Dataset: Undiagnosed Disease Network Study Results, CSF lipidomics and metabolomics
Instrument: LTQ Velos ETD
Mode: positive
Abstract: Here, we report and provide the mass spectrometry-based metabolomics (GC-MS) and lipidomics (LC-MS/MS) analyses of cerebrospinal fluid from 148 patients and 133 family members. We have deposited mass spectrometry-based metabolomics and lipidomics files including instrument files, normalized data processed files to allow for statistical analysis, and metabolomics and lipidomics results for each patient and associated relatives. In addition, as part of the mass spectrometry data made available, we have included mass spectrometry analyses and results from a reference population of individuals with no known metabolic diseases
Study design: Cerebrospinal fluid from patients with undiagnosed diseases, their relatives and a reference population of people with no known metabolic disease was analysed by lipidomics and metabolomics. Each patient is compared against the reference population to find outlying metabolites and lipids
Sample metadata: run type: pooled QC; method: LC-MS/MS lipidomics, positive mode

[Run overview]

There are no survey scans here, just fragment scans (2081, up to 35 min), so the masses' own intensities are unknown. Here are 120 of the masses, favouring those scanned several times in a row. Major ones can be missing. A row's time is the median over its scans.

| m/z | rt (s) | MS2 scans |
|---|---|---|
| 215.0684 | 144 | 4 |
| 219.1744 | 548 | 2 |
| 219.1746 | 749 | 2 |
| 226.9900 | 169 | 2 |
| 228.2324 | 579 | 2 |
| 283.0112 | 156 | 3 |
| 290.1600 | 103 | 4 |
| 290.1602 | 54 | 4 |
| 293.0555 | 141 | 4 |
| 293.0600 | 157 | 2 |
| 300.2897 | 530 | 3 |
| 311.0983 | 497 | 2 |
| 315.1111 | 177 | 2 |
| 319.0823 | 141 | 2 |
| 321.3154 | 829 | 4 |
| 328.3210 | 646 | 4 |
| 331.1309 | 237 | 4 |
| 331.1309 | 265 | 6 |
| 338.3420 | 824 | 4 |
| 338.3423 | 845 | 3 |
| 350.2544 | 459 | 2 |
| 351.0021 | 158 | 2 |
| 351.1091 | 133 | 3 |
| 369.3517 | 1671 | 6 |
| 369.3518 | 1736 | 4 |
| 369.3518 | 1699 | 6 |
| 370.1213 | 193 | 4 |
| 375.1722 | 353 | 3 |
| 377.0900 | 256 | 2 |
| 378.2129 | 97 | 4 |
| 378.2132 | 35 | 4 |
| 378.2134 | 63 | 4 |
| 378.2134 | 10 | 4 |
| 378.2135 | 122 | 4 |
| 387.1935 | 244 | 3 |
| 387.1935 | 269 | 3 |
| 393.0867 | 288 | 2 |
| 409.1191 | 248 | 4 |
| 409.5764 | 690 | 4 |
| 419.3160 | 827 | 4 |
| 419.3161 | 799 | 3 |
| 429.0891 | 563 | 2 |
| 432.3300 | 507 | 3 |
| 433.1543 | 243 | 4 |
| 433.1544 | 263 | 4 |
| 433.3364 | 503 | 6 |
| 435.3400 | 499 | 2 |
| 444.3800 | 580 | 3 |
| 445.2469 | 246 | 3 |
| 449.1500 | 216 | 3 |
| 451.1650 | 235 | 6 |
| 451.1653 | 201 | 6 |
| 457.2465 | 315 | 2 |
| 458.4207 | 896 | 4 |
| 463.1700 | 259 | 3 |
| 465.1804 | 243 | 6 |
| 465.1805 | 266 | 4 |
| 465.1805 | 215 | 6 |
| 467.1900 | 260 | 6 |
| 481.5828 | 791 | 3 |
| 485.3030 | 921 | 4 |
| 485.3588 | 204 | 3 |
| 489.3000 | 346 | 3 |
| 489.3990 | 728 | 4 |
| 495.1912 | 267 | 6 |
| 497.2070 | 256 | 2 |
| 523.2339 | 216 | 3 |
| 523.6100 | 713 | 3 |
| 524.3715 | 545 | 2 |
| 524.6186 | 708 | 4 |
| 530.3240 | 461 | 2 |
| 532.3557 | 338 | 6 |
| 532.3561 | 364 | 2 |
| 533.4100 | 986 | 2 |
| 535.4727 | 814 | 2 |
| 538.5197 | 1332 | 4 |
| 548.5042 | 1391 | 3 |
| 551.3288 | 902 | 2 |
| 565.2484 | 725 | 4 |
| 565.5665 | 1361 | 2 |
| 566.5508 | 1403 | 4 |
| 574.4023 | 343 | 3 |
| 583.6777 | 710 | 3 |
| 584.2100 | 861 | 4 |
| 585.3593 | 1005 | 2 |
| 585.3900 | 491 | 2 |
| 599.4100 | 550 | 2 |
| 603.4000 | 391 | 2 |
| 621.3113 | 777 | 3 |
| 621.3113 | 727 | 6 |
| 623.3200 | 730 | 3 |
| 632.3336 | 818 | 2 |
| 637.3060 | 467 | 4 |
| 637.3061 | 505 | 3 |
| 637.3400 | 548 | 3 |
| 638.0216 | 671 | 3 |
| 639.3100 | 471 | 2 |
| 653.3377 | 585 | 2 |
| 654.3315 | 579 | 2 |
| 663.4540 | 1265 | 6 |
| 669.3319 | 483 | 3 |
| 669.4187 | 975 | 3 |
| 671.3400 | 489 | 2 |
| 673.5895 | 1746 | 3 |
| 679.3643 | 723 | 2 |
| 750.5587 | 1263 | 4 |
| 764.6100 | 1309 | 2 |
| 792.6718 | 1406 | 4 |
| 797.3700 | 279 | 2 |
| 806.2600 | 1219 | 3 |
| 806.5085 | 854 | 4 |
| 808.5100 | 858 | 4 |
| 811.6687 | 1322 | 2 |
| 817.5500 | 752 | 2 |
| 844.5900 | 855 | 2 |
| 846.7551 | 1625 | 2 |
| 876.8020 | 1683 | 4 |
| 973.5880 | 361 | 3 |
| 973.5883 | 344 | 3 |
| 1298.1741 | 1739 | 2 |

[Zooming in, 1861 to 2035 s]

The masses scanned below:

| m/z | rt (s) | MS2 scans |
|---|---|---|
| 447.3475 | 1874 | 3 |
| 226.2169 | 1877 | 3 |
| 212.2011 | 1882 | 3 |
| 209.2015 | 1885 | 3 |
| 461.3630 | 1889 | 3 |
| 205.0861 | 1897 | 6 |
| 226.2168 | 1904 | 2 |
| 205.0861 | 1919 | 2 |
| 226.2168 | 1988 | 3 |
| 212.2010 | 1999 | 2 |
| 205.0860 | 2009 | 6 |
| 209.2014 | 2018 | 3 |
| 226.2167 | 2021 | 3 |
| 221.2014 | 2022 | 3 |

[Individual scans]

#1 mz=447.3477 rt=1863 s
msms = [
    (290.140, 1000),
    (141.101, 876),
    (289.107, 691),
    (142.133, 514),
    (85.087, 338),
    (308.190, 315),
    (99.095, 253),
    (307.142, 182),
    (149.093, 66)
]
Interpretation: Ion formula probably C28H47O4+. This scan alone may not settle the call. Some main peaks are unassigned, so the spectrum may be mixed.

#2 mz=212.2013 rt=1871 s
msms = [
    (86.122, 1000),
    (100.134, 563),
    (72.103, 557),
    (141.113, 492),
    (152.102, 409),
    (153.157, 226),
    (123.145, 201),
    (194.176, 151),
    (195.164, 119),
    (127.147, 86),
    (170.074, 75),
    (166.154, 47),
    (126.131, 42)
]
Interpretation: Ion formula probably C13H26NO+. Some main peaks are unassigned, so the spectrum may be mixed.

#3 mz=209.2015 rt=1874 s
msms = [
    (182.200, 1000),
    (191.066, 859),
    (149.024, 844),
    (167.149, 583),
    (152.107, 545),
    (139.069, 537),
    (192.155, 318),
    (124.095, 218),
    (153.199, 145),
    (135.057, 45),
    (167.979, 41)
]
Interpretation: Likely siloxane background ion. This scan alone may not settle the call.

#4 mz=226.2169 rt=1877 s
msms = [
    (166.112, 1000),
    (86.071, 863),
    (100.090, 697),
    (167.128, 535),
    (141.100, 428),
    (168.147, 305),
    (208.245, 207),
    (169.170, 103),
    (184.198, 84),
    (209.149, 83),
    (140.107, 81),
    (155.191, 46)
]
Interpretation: Low-mass fragments fit 140.107 C8H14NO+. Formula: undetermined. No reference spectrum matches.

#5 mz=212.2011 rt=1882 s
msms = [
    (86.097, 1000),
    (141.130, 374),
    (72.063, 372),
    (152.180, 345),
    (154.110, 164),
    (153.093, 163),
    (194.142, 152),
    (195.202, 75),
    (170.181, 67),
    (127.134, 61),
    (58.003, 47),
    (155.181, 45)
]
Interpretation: Ion formula probably C13H26NO+.

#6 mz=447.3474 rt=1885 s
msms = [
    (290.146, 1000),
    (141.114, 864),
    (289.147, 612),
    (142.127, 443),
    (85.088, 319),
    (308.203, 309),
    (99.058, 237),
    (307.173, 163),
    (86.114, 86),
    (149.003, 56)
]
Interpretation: Ion formula probably C28H47O4+. This scan alone may not settle the call. Some main peaks are unassigned, so the spectrum may be mixed.

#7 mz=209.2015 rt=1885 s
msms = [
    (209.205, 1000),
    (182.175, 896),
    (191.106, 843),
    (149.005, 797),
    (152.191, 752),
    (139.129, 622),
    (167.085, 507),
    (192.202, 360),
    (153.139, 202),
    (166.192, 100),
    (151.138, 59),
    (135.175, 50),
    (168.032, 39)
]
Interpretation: Losses from the precursor: C4H8 to 153.139. Low-mass fragments fit 153.139 C9H17N2+. Formula: undetermined. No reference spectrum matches.

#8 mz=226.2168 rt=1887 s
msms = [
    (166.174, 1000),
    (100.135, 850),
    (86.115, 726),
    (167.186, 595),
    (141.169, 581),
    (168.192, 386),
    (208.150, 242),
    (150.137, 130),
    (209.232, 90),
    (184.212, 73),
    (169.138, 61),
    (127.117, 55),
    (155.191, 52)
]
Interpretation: Ion formula probably C14H28NO+. This scan alone may not settle the call. Some main peaks are unassigned, so the spectrum may be mixed.

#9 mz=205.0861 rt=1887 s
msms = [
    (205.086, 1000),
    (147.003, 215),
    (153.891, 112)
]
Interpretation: Ion formula probably C12H13O3+. This scan alone may not settle the call.

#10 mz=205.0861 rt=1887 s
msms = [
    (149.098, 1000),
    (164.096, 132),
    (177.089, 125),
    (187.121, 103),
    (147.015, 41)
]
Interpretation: Ion formula probably C12H13O3+. Some main peaks are unassigned, so the spectrum may be mixed.

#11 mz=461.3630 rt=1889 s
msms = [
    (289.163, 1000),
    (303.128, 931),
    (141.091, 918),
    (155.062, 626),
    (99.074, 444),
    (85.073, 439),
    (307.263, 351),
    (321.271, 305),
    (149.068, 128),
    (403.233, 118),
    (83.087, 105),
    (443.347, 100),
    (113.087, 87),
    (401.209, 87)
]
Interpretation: Ion formula probably C29H49O4+. Some main peaks are unassigned, so the spectrum may be mixed.

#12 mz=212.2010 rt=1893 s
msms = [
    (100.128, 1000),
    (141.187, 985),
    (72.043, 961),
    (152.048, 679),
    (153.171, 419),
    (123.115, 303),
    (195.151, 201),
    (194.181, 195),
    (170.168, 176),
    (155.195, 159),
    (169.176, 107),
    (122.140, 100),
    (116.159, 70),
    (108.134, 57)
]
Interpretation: Ion formula probably C13H26NO+. Some main peaks are unassigned, so the spectrum may be mixed.

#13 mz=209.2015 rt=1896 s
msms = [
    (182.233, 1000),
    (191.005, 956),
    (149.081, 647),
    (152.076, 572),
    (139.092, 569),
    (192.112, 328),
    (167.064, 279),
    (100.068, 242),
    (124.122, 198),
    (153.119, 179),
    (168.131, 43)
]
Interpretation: Ion formula probably C13H25N2+. This scan alone may not settle the call. Some main peaks are unassigned, so the spectrum may be mixed.

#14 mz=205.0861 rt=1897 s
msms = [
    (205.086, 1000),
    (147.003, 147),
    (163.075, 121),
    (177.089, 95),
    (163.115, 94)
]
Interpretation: Ion formula probably C12H13O3+. This scan alone may not settle the call.

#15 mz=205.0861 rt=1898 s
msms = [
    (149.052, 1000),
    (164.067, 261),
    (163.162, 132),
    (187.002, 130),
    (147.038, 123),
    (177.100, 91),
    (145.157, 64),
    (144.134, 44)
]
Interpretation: Ion formula probably C12H13O3+. This scan alone may not settle the call. Some main peaks are unassigned, so the spectrum may be mixed.

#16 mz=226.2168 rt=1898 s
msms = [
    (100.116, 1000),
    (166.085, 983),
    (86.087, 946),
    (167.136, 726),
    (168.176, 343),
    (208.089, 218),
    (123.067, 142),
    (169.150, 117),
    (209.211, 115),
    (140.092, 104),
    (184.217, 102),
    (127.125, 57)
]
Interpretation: Ion formula probably C14H28NO+. This scan alone may not settle the call. Some main peaks are unassigned, so the spectrum may be mixed.

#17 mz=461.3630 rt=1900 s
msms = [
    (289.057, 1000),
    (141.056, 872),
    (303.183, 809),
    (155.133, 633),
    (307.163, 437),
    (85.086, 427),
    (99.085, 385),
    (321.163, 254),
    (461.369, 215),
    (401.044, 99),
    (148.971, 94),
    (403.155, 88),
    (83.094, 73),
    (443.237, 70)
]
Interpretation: Ion formula probably C29H49O4+. Another ion of the same compound would help confirm this. Some main peaks are unassigned, so the spectrum may be mixed.

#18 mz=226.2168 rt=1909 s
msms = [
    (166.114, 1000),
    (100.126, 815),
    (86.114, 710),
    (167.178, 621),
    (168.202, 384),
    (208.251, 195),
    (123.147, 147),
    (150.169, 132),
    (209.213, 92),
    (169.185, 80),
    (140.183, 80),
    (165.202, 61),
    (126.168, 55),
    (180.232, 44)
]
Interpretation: Ion formula probably C14H28NO+. This scan alone may not settle the call. Some main peaks are unassigned, so the spectrum may be mixed.

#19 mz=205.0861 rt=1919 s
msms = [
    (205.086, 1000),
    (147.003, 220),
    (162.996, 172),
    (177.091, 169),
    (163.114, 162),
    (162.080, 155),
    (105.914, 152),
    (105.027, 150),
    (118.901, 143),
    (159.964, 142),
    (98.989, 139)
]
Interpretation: Composition C12H13O3+; not identified further. This scan alone may not settle the call.

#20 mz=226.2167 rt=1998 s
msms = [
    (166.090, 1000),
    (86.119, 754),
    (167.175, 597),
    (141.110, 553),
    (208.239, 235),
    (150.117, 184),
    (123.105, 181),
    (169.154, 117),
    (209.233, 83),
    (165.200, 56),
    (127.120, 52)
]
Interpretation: Ion formula probably C14H28NO+. This scan alone may not settle the call. Some main peaks are unassigned, so the spectrum may be mixed.

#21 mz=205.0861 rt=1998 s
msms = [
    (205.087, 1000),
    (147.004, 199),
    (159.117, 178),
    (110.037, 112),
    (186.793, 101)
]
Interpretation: Ion formula probably C12H13O3+. This scan alone may not settle the call.

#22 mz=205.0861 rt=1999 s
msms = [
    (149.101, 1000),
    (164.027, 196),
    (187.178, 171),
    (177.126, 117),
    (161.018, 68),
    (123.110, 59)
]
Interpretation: Ion formula probably C12H13O3+. This scan alone may not settle the call. Some main peaks are unassigned, so the spectrum may be mixed.

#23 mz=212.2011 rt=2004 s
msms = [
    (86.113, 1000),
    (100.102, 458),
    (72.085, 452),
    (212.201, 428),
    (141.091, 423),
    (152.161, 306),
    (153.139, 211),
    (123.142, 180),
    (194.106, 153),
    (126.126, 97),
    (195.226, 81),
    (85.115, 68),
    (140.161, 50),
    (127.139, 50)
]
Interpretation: Ion formula probably C13H26NO+. Some main peaks are unassigned, so the spectrum may be mixed.

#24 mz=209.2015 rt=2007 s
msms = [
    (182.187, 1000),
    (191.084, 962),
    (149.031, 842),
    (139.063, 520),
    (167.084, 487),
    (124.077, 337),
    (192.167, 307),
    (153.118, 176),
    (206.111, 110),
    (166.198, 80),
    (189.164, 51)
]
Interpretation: Ion formula probably C13H25N2+. This scan alone may not settle the call.

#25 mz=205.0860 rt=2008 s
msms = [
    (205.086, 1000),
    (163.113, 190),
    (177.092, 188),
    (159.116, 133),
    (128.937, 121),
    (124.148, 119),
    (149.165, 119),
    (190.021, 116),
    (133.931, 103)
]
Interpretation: Ion formula probably C12H13O3+.

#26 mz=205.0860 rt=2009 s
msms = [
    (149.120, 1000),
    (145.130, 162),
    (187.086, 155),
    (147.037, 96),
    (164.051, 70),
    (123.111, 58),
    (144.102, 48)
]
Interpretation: Composition C12H13O3+; not identified further. This scan alone may not settle the call. Some main peaks are unassigned, so the spectrum may be mixed.

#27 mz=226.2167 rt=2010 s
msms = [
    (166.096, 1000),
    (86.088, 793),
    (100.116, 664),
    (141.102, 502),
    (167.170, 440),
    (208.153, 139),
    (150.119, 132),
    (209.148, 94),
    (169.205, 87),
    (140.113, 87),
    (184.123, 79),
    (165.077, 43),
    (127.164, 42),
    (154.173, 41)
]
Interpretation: Ion formula probably C14H28NO+. This scan alone may not settle the call. Some main peaks are unassigned, so the spectrum may be mixed.

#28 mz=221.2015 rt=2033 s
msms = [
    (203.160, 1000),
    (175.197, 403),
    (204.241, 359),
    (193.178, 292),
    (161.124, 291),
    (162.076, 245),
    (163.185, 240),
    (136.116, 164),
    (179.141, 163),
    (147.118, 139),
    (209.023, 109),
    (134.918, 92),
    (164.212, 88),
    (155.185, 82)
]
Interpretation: Losses from the precursor: CH2O2 to 175.197. Low-mass fragments fit 147.118 C11H15+. Formula: undetermined. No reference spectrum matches.

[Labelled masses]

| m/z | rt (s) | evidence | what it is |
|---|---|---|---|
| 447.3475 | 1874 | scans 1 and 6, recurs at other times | tentatively C28H47O4+ (the spectrum may be mixed) (perhaps background, or a peak's tail) |
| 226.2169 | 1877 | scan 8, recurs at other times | tentatively C14H28NO+ (the spectrum may be mixed) (perhaps background, or a peak's tail) |
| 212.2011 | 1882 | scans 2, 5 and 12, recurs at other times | tentatively C13H26NO+ (the spectrum may be mixed) (perhaps background, or a peak's tail) |
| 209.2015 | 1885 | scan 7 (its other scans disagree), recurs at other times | unassigned (perhaps background, or a peak's tail) |
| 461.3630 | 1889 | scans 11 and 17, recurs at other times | tentatively C29H49O4+ (the spectrum may be mixed) (perhaps background, or a peak's tail) |
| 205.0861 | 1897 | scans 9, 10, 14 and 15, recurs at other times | tentatively C12H13O3+ (perhaps background, or a peak's tail) |
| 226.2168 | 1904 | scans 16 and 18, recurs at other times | tentatively C14H28NO+ (the spectrum may be mixed) (perhaps background, or a peak's tail) |
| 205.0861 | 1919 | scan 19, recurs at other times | probably C12H13O3+ (perhaps background, or a peak's tail) |
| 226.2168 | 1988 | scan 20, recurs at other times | tentatively C14H28NO+ (the spectrum may be mixed) (perhaps background, or a peak's tail) |
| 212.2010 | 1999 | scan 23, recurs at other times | tentatively C13H26NO+ (the spectrum may be mixed) (perhaps background, or a peak's tail) |
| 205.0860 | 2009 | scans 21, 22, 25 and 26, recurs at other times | tentatively C12H13O3+ (perhaps background, or a peak's tail) |
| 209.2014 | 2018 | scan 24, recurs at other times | tentatively C13H25N2+ (perhaps background, or a peak's tail) |
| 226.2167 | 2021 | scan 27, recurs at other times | tentatively C14H28NO+ (the spectrum may be mixed) (perhaps background, or a peak's tail) |
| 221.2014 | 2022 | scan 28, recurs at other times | unassigned (perhaps background, or a peak's tail) |